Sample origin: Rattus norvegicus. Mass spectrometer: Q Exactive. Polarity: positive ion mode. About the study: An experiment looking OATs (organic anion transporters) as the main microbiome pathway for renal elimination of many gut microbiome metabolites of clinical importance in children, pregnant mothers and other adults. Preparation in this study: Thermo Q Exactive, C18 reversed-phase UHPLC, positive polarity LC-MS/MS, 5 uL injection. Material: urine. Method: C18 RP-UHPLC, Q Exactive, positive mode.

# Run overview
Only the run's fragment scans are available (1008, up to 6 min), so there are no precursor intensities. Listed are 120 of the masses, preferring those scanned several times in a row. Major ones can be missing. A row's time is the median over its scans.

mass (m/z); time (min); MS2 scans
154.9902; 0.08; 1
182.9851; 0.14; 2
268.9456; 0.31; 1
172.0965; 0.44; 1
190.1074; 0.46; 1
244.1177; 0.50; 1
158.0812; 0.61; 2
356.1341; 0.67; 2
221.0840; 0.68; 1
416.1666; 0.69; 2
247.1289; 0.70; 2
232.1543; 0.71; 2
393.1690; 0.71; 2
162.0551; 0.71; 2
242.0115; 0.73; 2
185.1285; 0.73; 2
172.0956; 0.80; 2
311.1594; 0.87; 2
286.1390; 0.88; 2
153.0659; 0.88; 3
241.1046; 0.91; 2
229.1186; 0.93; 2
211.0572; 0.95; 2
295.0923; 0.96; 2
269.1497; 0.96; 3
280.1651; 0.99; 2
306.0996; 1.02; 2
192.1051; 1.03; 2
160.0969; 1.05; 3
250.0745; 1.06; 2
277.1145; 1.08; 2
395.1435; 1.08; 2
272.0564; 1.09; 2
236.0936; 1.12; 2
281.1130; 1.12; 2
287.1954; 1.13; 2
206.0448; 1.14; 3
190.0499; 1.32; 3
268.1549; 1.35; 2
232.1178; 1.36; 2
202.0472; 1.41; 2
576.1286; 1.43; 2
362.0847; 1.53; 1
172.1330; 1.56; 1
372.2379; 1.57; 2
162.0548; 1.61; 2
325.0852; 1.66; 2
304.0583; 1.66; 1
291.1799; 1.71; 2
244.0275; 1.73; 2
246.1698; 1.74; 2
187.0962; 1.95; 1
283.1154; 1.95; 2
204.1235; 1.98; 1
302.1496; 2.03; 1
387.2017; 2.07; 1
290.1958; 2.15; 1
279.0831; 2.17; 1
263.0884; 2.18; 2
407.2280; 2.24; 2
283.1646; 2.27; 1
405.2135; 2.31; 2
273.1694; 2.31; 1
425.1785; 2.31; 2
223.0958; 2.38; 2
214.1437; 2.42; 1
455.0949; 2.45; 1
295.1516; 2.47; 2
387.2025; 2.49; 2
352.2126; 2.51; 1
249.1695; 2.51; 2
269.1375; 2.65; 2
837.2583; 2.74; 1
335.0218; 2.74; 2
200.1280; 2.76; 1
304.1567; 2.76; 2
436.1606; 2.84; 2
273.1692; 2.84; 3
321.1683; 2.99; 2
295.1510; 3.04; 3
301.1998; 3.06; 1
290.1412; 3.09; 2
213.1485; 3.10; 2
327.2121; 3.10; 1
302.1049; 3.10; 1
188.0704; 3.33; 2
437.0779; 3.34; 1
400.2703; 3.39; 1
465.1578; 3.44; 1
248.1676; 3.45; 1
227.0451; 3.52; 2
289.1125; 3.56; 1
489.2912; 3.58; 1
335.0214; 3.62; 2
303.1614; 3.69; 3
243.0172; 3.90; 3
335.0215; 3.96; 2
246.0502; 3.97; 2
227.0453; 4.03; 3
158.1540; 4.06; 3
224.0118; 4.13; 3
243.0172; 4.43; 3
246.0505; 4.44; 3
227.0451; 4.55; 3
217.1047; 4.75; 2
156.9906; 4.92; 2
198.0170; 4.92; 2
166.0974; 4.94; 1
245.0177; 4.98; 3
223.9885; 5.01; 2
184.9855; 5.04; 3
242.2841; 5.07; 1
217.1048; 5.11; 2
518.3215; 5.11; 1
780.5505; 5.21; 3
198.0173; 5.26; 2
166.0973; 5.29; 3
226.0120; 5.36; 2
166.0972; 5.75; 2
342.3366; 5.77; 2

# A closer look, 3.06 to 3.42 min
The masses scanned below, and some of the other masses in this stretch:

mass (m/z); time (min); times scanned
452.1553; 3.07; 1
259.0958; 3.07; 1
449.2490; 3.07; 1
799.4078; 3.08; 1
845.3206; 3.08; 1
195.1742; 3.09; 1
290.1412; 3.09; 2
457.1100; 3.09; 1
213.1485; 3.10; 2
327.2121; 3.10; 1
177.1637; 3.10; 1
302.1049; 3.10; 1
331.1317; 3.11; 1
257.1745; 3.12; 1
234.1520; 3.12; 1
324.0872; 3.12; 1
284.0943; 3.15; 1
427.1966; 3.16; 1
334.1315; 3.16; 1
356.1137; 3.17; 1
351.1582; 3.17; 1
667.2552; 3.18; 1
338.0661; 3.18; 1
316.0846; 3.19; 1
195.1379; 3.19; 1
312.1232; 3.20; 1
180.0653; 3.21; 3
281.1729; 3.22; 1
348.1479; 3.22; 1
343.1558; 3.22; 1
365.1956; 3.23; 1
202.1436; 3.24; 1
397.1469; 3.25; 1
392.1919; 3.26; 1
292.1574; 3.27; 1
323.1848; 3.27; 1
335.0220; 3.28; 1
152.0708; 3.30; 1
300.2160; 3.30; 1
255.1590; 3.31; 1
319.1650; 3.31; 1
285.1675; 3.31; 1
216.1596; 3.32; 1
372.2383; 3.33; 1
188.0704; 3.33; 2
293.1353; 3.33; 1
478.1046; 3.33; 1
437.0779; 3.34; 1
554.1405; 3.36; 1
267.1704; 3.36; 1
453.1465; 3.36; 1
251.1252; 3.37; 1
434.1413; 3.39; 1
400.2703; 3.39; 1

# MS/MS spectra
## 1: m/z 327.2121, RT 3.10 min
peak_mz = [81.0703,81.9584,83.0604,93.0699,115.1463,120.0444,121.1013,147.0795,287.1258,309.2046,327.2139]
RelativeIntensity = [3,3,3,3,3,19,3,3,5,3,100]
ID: Small ions: 121.1013 C9H13+, 93.0699 C7H9+, 83.0604 C4H7N2+, 81.0703 C6H9+.

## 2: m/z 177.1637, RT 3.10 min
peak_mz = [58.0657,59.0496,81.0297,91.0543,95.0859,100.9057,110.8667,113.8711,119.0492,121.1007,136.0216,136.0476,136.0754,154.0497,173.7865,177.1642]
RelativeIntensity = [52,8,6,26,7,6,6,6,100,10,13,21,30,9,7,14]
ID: Ion formula C13H21+; adduct and structure open. Possibly formed in the source. Much of the strong signal is not assigned to this ion.

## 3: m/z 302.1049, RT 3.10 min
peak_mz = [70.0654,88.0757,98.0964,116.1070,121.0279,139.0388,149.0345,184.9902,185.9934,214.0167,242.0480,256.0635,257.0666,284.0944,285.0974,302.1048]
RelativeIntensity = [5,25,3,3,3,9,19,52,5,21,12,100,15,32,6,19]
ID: [M+H]+ of C13H19NO5S, probably 4-[3-hydroxypropyl(propyl)sulfamoyl]benzoic acid, CCCN(CCCO)S(=O)(=O)c1ccc(C(=O)O)cc1. Confidence 0.77.
Fragment ions: 302.1048: C13H20NO5S+ (precursor) | 284.0944: C13H18NO4S+ loss of H2O | 256.0635: C11H14NO4S+ loss of C2H6O | 242.0480: C10H12NO4S+ loss of C3H8O | 214.0167: C8H8NO4S+ loss of C5H12O | 184.9902: C7H5O4S+ loss of C6H15NO | 139.0388: C7H7O3+ loss of C6H13NO2S | 88.0757: C4H10NO+ | 70.0654: C4H8N+
Structure candidates for C13H19NO5S [M+H]+, most likely first: 0.77 4-[3-hydroxypropyl(propyl)sulfamoyl]benzoic acid, CCCN(CCCO)S(=O)(=O)c1ccc(C(=O)O)cc1 | 0.23 not listed

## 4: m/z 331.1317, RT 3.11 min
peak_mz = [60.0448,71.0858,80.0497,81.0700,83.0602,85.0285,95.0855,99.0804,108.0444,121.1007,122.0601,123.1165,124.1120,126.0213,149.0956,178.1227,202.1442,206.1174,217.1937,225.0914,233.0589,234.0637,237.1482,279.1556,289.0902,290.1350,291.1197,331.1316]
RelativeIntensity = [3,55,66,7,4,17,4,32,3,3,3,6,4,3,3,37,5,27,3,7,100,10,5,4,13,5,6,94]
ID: Tentative formulas, best first: C14H23N2O5S+, score 0.36. Small ions: 123.1165 C9H15+, 99.0804 C6H11O+, 85.0285 C4H5O2+, 81.0700 C6H9+, 80.0497 C5H6N+, 71.0858 C5H11+.

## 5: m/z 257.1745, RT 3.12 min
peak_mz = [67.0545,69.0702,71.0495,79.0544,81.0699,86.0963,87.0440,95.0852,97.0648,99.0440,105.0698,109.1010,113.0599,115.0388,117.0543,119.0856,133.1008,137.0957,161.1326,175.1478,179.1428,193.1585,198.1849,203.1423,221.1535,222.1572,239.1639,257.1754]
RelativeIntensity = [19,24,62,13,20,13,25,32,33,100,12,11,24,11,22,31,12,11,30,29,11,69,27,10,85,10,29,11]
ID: Formula only (level 4): ion C14H25O4+; adduct uncertain.
Fragment ions: 257.1754: C14H25O4+ (precursor) | 239.1639: C14H23O3+ loss of H2O | 221.1535: C14H21O2+ loss of 2 H2O | 203.1423: C14H19O+ loss of 3 H2O | 193.1585: C13H21O+ loss of CH2O2 + H2O | 179.1428: C12H19O+ loss of C2H6O3 | 175.1478: C13H19+ | 161.1326: C12H17+ | 137.0957: C9H13O+ loss of C5H12O3 | 133.1008: C10H13+ | 119.0856: C9H11+ | 117.0543: C5H9O3+ loss of C9H16O | 115.0388: C5H7O3+ loss of C9H18O | 113.0599: C6H9O2+ loss of C8H16O2 | 109.1010: C8H13+ loss of C6H12O4 | 105.0698: C8H9+ | 99.0440: C5H7O2+ loss of C9H18O2 | 97.0648: C6H9O+ loss of C8H16O3 | 95.0852: C7H11+ loss of C7H14O4 | 87.0440: C4H7O2+ loss of C10H18O2 | 81.0699: C6H9+ loss of C8H16O4 | 79.0544: C6H7+ loss of C8H18O4 | 71.0495: C4H7O+ loss of C10H18O3 | 69.0702: C5H9+ loss of C9H16O4 | 67.0545: C5H7+ loss of C9H18O4

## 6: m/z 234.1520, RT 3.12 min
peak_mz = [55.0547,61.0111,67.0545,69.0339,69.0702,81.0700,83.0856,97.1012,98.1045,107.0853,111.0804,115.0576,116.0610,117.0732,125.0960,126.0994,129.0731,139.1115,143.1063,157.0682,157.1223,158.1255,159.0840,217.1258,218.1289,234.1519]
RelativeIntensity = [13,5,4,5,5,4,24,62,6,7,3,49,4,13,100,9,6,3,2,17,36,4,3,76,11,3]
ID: Ion C11H24NO2S+, likely [M+NH4]+ of C11H20O2S; structure open. Confidence 0.73.
Fragment ions: 234.1519: C11H24NO2S+ (precursor) | 217.1258: C11H21O2S+ loss of NH3 | 157.1223: C9H17O2+ loss of C2H7NS | 157.0682: C8H13OS+ | 129.0731: C7H13S+ loss of C4H11NO2 | 125.0960: C8H13O+ | 117.0732: C6H13S+ loss of C5H11NO2 | 115.0576: C6H11S+ loss of C5H13NO2 | 107.0853: C8H11+ | 97.1012: C7H13+ loss of C4H11NO2S | 83.0856: C6H11+ loss of C5H13NO2S | 81.0700: C6H9+ | 69.0702: C5H9+ loss of C6H15NO2S | 69.0339: C4H5O+ | 61.0111: C2H5S+ loss of C9H19NO2 | 55.0547: C4H7+ loss of C7H17NO2S

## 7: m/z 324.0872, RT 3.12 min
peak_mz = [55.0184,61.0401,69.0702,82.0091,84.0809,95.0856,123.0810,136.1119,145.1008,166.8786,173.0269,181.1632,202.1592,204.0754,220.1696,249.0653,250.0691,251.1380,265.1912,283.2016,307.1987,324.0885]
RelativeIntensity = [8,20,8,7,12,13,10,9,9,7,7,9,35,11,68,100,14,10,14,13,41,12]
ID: Elutes with scan 3, and together they fit one molecule, C13H19NO5S, as [M+H]+ there and [M+Na]+ here. The ion is then C13H19NNaO5S+.

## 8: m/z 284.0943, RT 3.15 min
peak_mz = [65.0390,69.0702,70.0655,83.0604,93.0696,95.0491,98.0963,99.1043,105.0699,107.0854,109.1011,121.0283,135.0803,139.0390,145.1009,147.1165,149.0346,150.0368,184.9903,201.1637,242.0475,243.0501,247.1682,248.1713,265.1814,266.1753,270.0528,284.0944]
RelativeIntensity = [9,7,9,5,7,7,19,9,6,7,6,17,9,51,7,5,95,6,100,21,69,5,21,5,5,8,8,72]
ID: Elutes with scan 3, and together they fit one molecule, C13H19NO5S, as [M+H]+ there and [M+H-H2O]+ here. So this ion is probably C13H18NO4S+.
Fragment ions: 284.0944: C13H18NO4S+ (precursor) | 242.0475: C10H12NO4S+ loss of C3H6 | 184.9903: C7H5O4S+ loss of C6H13N | 147.1165: C11H15+ loss of C2H3NO4S | 145.1009: C11H13+ loss of C2H5NO4S | 139.0390: C7H7O3+ loss of C6H11NOS | 135.0803: C9H11O+ loss of C4H7NO3S | 121.0283: C7H5O2+ loss of C6H13NO2S | 109.1011: C8H13+ loss of C5H5NO4S | 107.0854: C8H11+ loss of C5H7NO4S | 105.0699: C8H9+ loss of C5H9NO4S | 98.0963: C6H12N+ loss of C7H6O4S | 95.0491: C6H7O+ loss of C7H11NO3S | 93.0696: C7H9+ loss of C6H9NO4S | 70.0655: C4H8N+ | 69.0702: C5H9+ | 65.0390: C5H5+
Structure candidates for C13H17NO4S [M+H]+, most likely first: 0.15 4-[prop-2-enyl(propyl)sulfamoyl]benzoic acid, C=CCN(CCC)S(=O)(=O)c1ccc(C(=O)O)cc1 (in silico) | 0.85 not listed

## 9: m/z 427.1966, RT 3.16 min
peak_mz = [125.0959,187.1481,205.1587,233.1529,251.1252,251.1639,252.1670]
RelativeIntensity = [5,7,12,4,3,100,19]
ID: Losses from the precursor: C6H8O6 to 251.1639. Small ions: 125.0959 C8H13O+.

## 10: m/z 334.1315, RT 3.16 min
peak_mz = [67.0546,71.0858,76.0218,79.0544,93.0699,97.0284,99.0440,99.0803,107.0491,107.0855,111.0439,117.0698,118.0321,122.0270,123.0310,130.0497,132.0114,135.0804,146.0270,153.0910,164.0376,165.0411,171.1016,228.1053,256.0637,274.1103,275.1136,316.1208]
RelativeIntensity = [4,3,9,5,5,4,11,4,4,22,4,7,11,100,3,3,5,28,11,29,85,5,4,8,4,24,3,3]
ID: Ion C14H24NO6S+, likely [M+H]+ of C14H23NO6S; structure open. Confidence 0.96.
Fragment ions: 274.1103: C12H20NO4S+ loss of C2H4O2 | 256.0637: C11H14NO4S+ | 228.1053: C11H18NO2S+ loss of C3H6O4 | 171.1016: C9H15O3+ loss of C5H9NO3S | 164.0376: C5H10NO3S+ loss of C9H14O3 | 153.0910: C9H13O2+ loss of C5H11NO4S | 146.0270: C5H8NO2S+ loss of C9H16O4 | 135.0804: C9H11O+ loss of C5H13NO5S | 132.0114: C4H6NO2S+ | 122.0270: C3H8NO2S+ | 118.0321: C4H8NOS+ | 117.0698: C9H9+ | 111.0439: C6H7O2+ | 107.0855: C8H11+ | 107.0491: C7H7O+ | 99.0440: C5H7O2+ | 93.0699: C7H9+ | 79.0544: C6H7+ | 76.0218: C2H6NS+
Structure candidates for C14H23NO6S [M+H]+, most likely first: 0.08 CC(=O)NC(CSC1CC(=O)OC1CCCCCO)C(=O)O | 0.03 CCCCC(O)C1OC(=O)CC1SCC(NC(C)=O)C(=O)O (in silico) | 0.89 not listed

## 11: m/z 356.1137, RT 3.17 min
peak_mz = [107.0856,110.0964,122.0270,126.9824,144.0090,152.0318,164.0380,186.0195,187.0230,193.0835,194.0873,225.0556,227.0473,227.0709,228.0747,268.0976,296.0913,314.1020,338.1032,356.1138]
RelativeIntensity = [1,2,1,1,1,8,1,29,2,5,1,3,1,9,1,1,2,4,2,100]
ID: Elutes with scan 10, and the two masses fit one molecule, C14H23NO6S, as [M+H]+ there and [M+Na]+ here. So this ion is probably C14H23NNaO6S+.
Fragment ions: 356.1138: C14H23NNaO6S+ (precursor) | 338.1032: C14H21NNaO5S+ loss of H2O | 314.1020: C12H21NNaO5S+ loss of C2H2O | 227.0709: C9H16NaO3S+ loss of C5H7NO3 | 225.0556: C9H14NaO3S+ loss of C5H9NO3 | 193.0835: C9H14NaO3+ loss of C5H9NO3S | 152.0318: C5H7NNaO3+ | 110.0964: C7H12N+

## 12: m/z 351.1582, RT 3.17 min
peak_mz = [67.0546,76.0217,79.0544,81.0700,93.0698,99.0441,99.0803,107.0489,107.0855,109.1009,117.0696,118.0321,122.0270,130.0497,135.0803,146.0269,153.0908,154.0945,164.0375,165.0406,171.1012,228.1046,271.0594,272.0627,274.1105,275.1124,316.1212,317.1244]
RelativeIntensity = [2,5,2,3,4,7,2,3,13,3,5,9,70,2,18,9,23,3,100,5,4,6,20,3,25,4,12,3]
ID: Appears at about the same time as scan 10, and together they fit one molecule, C14H23NO6S, as [M+H]+ there and [M+NH4]+ here. So this ion is probably C14H27N2O6S+.
Fragment ions: 316.1212: C14H22NO5S+ loss of H2O + NH3 | 274.1105: C12H20NO4S+ loss of C2H7NO2 | 228.1046: C11H18NO2S+ loss of C3H9NO4 | 164.0375: C5H10NO3S+ loss of C9H17NO3 | 153.0908: C9H13O2+ loss of C5H14N2O4S | 146.0269: C5H8NO2S+ | 135.0803: C9H11O+ | 122.0270: C3H8NO2S+ | 118.0321: C4H8NOS+ | 117.0696: C9H9+ | 107.0855: C8H11+ | 99.0441: C5H7O2+ | 93.0698: C7H9+ | 76.0217: C2H6NS+

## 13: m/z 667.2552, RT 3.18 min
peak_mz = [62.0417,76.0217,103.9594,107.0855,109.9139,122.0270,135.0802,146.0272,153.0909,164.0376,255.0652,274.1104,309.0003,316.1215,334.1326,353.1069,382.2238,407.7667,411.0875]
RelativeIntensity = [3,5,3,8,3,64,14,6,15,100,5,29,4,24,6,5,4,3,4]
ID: Elutes with scan 10, and the two masses fit one molecule, C14H23NO6S, as [M+H]+ there and [2M+H]+ here. That would make the ion C28H47N2O12S2+.
Fragment ions: 334.1326: C14H24NO6S+ | 316.1215: C14H22NO5S+ | 274.1104: C12H20NO4S+ | 164.0376: C5H10NO3S+ | 153.0909: C9H13O2+ | 146.0272: C5H8NO2S+ | 135.0802: C9H11O+ | 122.0270: C3H8NO2S+ | 107.0855: C8H11+ | 76.0217: C2H6NS+

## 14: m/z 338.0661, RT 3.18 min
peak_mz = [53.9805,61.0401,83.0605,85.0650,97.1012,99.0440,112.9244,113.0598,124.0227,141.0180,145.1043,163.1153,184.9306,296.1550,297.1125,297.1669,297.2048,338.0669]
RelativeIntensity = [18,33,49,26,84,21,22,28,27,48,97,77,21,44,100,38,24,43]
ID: Ion formula C13H17NNaO6S+; adduct and structure open. This ion alone may not settle the call.

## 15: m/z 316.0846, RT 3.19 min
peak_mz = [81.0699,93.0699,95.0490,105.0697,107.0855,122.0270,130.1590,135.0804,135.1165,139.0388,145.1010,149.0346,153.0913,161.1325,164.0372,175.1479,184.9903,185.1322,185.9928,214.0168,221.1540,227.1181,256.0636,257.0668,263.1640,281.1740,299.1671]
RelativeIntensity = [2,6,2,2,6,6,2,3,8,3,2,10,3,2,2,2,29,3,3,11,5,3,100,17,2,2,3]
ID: Ion C13H18NO6S+, likely [M+H]+ of C13H17NO6S; structure open. Confidence 0.96.
Fragment ions: 256.0636: C11H14NO4S+ loss of C2H4O2 | 214.0168: C8H8NO4S+ loss of C5H10O2 | 184.9903: C7H5O4S+ loss of C6H13NO2 | 135.1165: C10H15+ loss of C3H3NO6S | 122.0270: C3H8NO2S+ loss of C10H10O4 | 107.0855: C8H11+ | 93.0699: C7H9+
Structure candidates for C13H17NO6S [M+H]+, most likely first: 0.16 4-[(2-methoxy-2-oxoethyl)-propylsulfamoyl]benzoic acid, CCCN(CC(=O)OC)S(=O)(=O)c1ccc(C(=O)O)cc1 | 0.12 4-[2-carboxyethyl(propyl)sulfamoyl]benzoic acid, CCCN(CCC(=O)O)S(=O)(=O)c1ccc(C(=O)O)cc1 | 0.72 not listed

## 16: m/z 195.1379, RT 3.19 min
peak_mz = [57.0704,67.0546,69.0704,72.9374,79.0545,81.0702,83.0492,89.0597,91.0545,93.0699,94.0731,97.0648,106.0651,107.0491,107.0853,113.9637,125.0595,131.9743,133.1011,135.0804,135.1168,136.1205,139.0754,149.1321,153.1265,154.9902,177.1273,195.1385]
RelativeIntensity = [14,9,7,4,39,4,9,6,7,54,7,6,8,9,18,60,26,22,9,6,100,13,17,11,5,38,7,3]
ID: Ion formula C12H19O2+; adduct and structure open. Confidence 1.00.
Fragment ions: 195.1385: C12H19O2+ (precursor) | 177.1273: C12H17O+ loss of H2O | 153.1265: C10H17O+ loss of C2H2O | 149.1321: C11H17+ loss of CH2O2 | 139.0754: C8H11O2+ loss of C4H8 | 135.1168: C10H15+ loss of C2H4O2 | 135.0804: C9H11O+ loss of C3H8O | 133.1011: C10H13+ loss of C2H6O2 | 125.0595: C7H9O2+ loss of C5H10 | 107.0853: C8H11+ loss of C4H8O2 | 107.0491: C7H7O+ loss of C5H12O | 97.0648: C6H9O+ loss of C6H10O | 93.0699: C7H9+ loss of C5H10O2 | 91.0545: C7H7+ loss of C5H12O2 | 83.0492: C5H7O+ loss of C7H12O | 79.0545: C6H7+ loss of C6H12O2 | 69.0704: C5H9+ loss of C7H10O2 | 67.0546: C5H7+ loss of C7H12O2 | 57.0704: C4H9+ loss of C8H10O2

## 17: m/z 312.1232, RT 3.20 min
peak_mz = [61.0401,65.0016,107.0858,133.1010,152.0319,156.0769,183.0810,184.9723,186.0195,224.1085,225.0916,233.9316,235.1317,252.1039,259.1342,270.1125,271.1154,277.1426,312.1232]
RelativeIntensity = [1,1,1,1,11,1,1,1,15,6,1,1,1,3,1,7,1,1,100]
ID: Ion C13H23NNaO4S+, likely [M+Na]+ of C13H23NO4S; structure open. This ion alone may not settle the call. Confidence 0.87.
Fragment ions: 312.1232: C13H23NNaO4S+ (precursor) | 270.1125: C11H21NNaO3S+ loss of C2H2O | 252.1039: C11H19NNaO2S+ loss of C2H4O2 | 225.0916: C10H18NaO2S+ loss of C3H5NO2 | 224.1085: C10H19NNaOS+ loss of C3H4O3 | 186.0195: C5H9NNaO3S+ loss of C8H14O | 183.0810: C8H16NaOS+ loss of C5H7NO3 | 152.0319: C5H7NNaO3+ loss of C8H16OS | 133.1010: C10H13+ | 107.0858: C8H11+

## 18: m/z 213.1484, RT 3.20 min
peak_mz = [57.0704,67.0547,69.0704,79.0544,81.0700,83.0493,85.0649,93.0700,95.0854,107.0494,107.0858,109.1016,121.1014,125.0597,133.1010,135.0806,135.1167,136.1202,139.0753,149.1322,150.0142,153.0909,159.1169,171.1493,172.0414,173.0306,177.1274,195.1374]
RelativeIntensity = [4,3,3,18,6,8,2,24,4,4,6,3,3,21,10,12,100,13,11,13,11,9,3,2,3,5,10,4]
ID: Ion formula C12H21O3+; adduct and structure open. Confidence 1.00.
Fragment ions: 195.1374: C12H19O2+ loss of H2O | 177.1274: C12H17O+ loss of 2 H2O | 153.0909: C9H13O2+ loss of C3H8O | 149.1322: C11H17+ loss of CH2O2 + H2O | 139.0753: C8H11O2+ loss of C4H10O | 135.1167: C10H15+ loss of C2H6O3 | 135.0806: C9H11O+ | 133.1010: C10H13+ | 125.0597: C7H9O2+ loss of C5H12O | 107.0858: C8H11+ loss of C4H10O3 | 93.0700: C7H9+ loss of C5H12O3 | 83.0493: C5H7O+ loss of C7H14O2 | 81.0700: C6H9+ loss of C6H12O3 | 79.0544: C6H7+ loss of C6H14O3

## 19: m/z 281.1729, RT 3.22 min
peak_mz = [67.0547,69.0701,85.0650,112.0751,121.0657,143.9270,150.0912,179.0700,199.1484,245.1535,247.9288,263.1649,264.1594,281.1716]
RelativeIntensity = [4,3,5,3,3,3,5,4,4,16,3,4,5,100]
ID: Small ions: 85.0650 C5H9O+, 69.0701 C5H9+, 67.0547 C5H7+.

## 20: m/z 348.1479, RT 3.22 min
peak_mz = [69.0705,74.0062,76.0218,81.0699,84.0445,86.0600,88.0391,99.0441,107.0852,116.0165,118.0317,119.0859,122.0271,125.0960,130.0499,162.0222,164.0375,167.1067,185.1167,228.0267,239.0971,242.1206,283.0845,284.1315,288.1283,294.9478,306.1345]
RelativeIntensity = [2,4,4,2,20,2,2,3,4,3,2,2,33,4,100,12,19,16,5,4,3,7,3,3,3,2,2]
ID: Tentative formulas, best first: C15H26NO6S+, score 0.75. Assuming C15H26NO6S+: fragment formulas: 242.1206 C12H20NO2S+, 185.1167 C10H17O3+, 167.1067 C10H15O2+, 164.0375 C5H10NO3S+, 162.0222 C5H8NO3S+, 130.0499 C5H8NO3+, 125.0960 C8H13O+, 122.0271 C3H8NO2S+, 84.0445 C4H6NO+, 76.0218 C2H6NS+, 74.0062 C2H4NS+.

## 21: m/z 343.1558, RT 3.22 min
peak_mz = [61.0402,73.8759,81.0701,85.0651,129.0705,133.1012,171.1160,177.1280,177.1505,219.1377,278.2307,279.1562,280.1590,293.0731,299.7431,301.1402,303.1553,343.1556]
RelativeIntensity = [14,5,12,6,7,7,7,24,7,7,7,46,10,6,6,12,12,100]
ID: Small ions: 133.1012 C10H13+, 129.0705 C10H9+, 85.0651 C5H9O+, 81.0701 C6H9+.

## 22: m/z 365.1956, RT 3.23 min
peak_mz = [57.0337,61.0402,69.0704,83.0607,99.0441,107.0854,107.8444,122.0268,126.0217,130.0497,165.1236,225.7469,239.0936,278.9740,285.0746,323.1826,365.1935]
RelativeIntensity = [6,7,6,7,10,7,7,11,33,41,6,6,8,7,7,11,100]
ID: Small ions: 165.1236 C6H17N2O3+, 130.0497 C5H8NO3+, 107.0854 C8H11+, 99.0441 C5H7O2+, 83.0607 C4H7N2+, 69.0704 C5H9+, 57.0337 C3H5O+.

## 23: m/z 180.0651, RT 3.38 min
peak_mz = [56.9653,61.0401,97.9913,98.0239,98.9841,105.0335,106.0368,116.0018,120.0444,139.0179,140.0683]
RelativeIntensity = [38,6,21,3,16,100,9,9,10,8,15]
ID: Ion formula C9H10NO3+; adduct and structure open. Confidence 0.98.
Fragment ions: 120.0444: C7H6NO+ loss of C2H4O2 | 105.0335: C7H5O+ loss of C2H5NO2

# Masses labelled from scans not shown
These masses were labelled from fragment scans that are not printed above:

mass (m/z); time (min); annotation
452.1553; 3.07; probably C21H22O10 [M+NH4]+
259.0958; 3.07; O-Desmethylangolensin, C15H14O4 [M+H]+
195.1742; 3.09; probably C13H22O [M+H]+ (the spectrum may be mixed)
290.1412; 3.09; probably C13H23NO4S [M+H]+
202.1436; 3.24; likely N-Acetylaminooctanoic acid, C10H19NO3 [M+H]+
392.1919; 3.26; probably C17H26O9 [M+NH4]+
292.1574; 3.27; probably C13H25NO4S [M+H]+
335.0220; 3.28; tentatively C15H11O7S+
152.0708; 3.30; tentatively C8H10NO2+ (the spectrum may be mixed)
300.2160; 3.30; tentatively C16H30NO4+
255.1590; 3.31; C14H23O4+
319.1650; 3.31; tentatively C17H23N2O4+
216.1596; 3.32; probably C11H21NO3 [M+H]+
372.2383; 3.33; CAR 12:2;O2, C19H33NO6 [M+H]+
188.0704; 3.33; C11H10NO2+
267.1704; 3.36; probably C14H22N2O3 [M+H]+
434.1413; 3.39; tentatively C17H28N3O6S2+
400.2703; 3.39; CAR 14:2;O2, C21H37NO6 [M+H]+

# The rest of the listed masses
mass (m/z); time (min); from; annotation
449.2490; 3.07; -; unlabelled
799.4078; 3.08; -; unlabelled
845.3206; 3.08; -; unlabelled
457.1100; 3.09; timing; probably [M+Na]+ of the molecule that gives 452.1553 (C21H22O10)
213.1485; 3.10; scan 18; C12H21O3+
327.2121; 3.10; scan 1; unlabelled
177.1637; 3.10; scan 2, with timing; probably [M+H-H2O]+ of the molecule that gives 195.1742 (C13H22O)
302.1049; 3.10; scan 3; likely 4-[3-hydroxypropyl(propyl)sulfamoyl]benzoic acid, C13H19NO5S [M+H]+
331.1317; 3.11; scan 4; unlabelled
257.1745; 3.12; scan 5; C14H25O4+
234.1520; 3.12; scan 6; probably C11H20O2S [M+NH4]+
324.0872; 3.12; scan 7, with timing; probably [M+Na]+ of the molecule that gives 302.1049 (C13H19NO5S)
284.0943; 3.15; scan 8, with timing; probably [M+H-H2O]+ of the molecule that gives 302.1049 (C13H19NO5S)
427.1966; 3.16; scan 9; unlabelled
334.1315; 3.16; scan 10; probably C14H23NO6S [M+H]+
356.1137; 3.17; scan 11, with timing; probably [M+Na]+ of the molecule that gives 334.1315 (C14H23NO6S)
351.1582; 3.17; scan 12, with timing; probably [M+NH4]+ of the molecule that gives 334.1315 (C14H23NO6S)
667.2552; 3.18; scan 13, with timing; probably [2M+H]+ of the molecule that gives 334.1315 (C14H23NO6S)
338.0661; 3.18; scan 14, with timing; probably [M+Na]+ of the molecule that gives 316.0846 (C13H17NO6S)
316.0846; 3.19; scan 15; probably C13H17NO6S [M+H]+
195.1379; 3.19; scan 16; C12H19O2+
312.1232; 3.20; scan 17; probably C13H23NO4S [M+Na]+
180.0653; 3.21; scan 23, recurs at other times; C9H10NO3+ (perhaps background, or a peak's tail)
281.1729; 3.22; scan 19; unlabelled
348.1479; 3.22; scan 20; unlabelled
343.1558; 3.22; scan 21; unlabelled
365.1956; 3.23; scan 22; unlabelled
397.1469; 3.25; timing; probably [M+Na]+ of the molecule that gives 392.1919 (C17H26O9)
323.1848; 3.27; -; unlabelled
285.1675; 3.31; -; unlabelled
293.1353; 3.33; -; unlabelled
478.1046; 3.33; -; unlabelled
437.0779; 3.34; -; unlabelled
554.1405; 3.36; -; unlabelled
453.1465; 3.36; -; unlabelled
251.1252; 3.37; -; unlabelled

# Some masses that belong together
- At 3.07 min, 2 masses probably come from one molecule, C21H22O10: 452.1553 [M+NH4]+ and 457.1100 [M+Na]+.
- At 3.09 min, 2 masses probably come from one molecule, C13H22O: 195.1742 [M+H]+ and 177.1637 [M+H-H2O]+.
- At 3.10 min, 3 masses probably come from one molecule, likely 4-[3-hydroxypropyl(propyl)sulfamoyl]benzoic acid (C13H19NO5S): 302.1049 [M+H]+, 324.0872 [M+Na]+ and 284.0943 [M+H-H2O]+.
- At 3.16 min, 4 masses probably come from one molecule, C14H23NO6S: 334.1315 [M+H]+, 356.1137 [M+Na]+, 351.1582 [M+NH4]+ and 667.2552 [2M+H]+.
- At 3.19 min, 2 masses probably come from one molecule, C13H17NO6S: 316.0846 [M+H]+ and 338.0661 [M+Na]+.
- At 3.26 min, 2 masses probably come from one molecule, C17H26O9: 392.1919 [M+NH4]+ and 397.1469 [M+Na]+.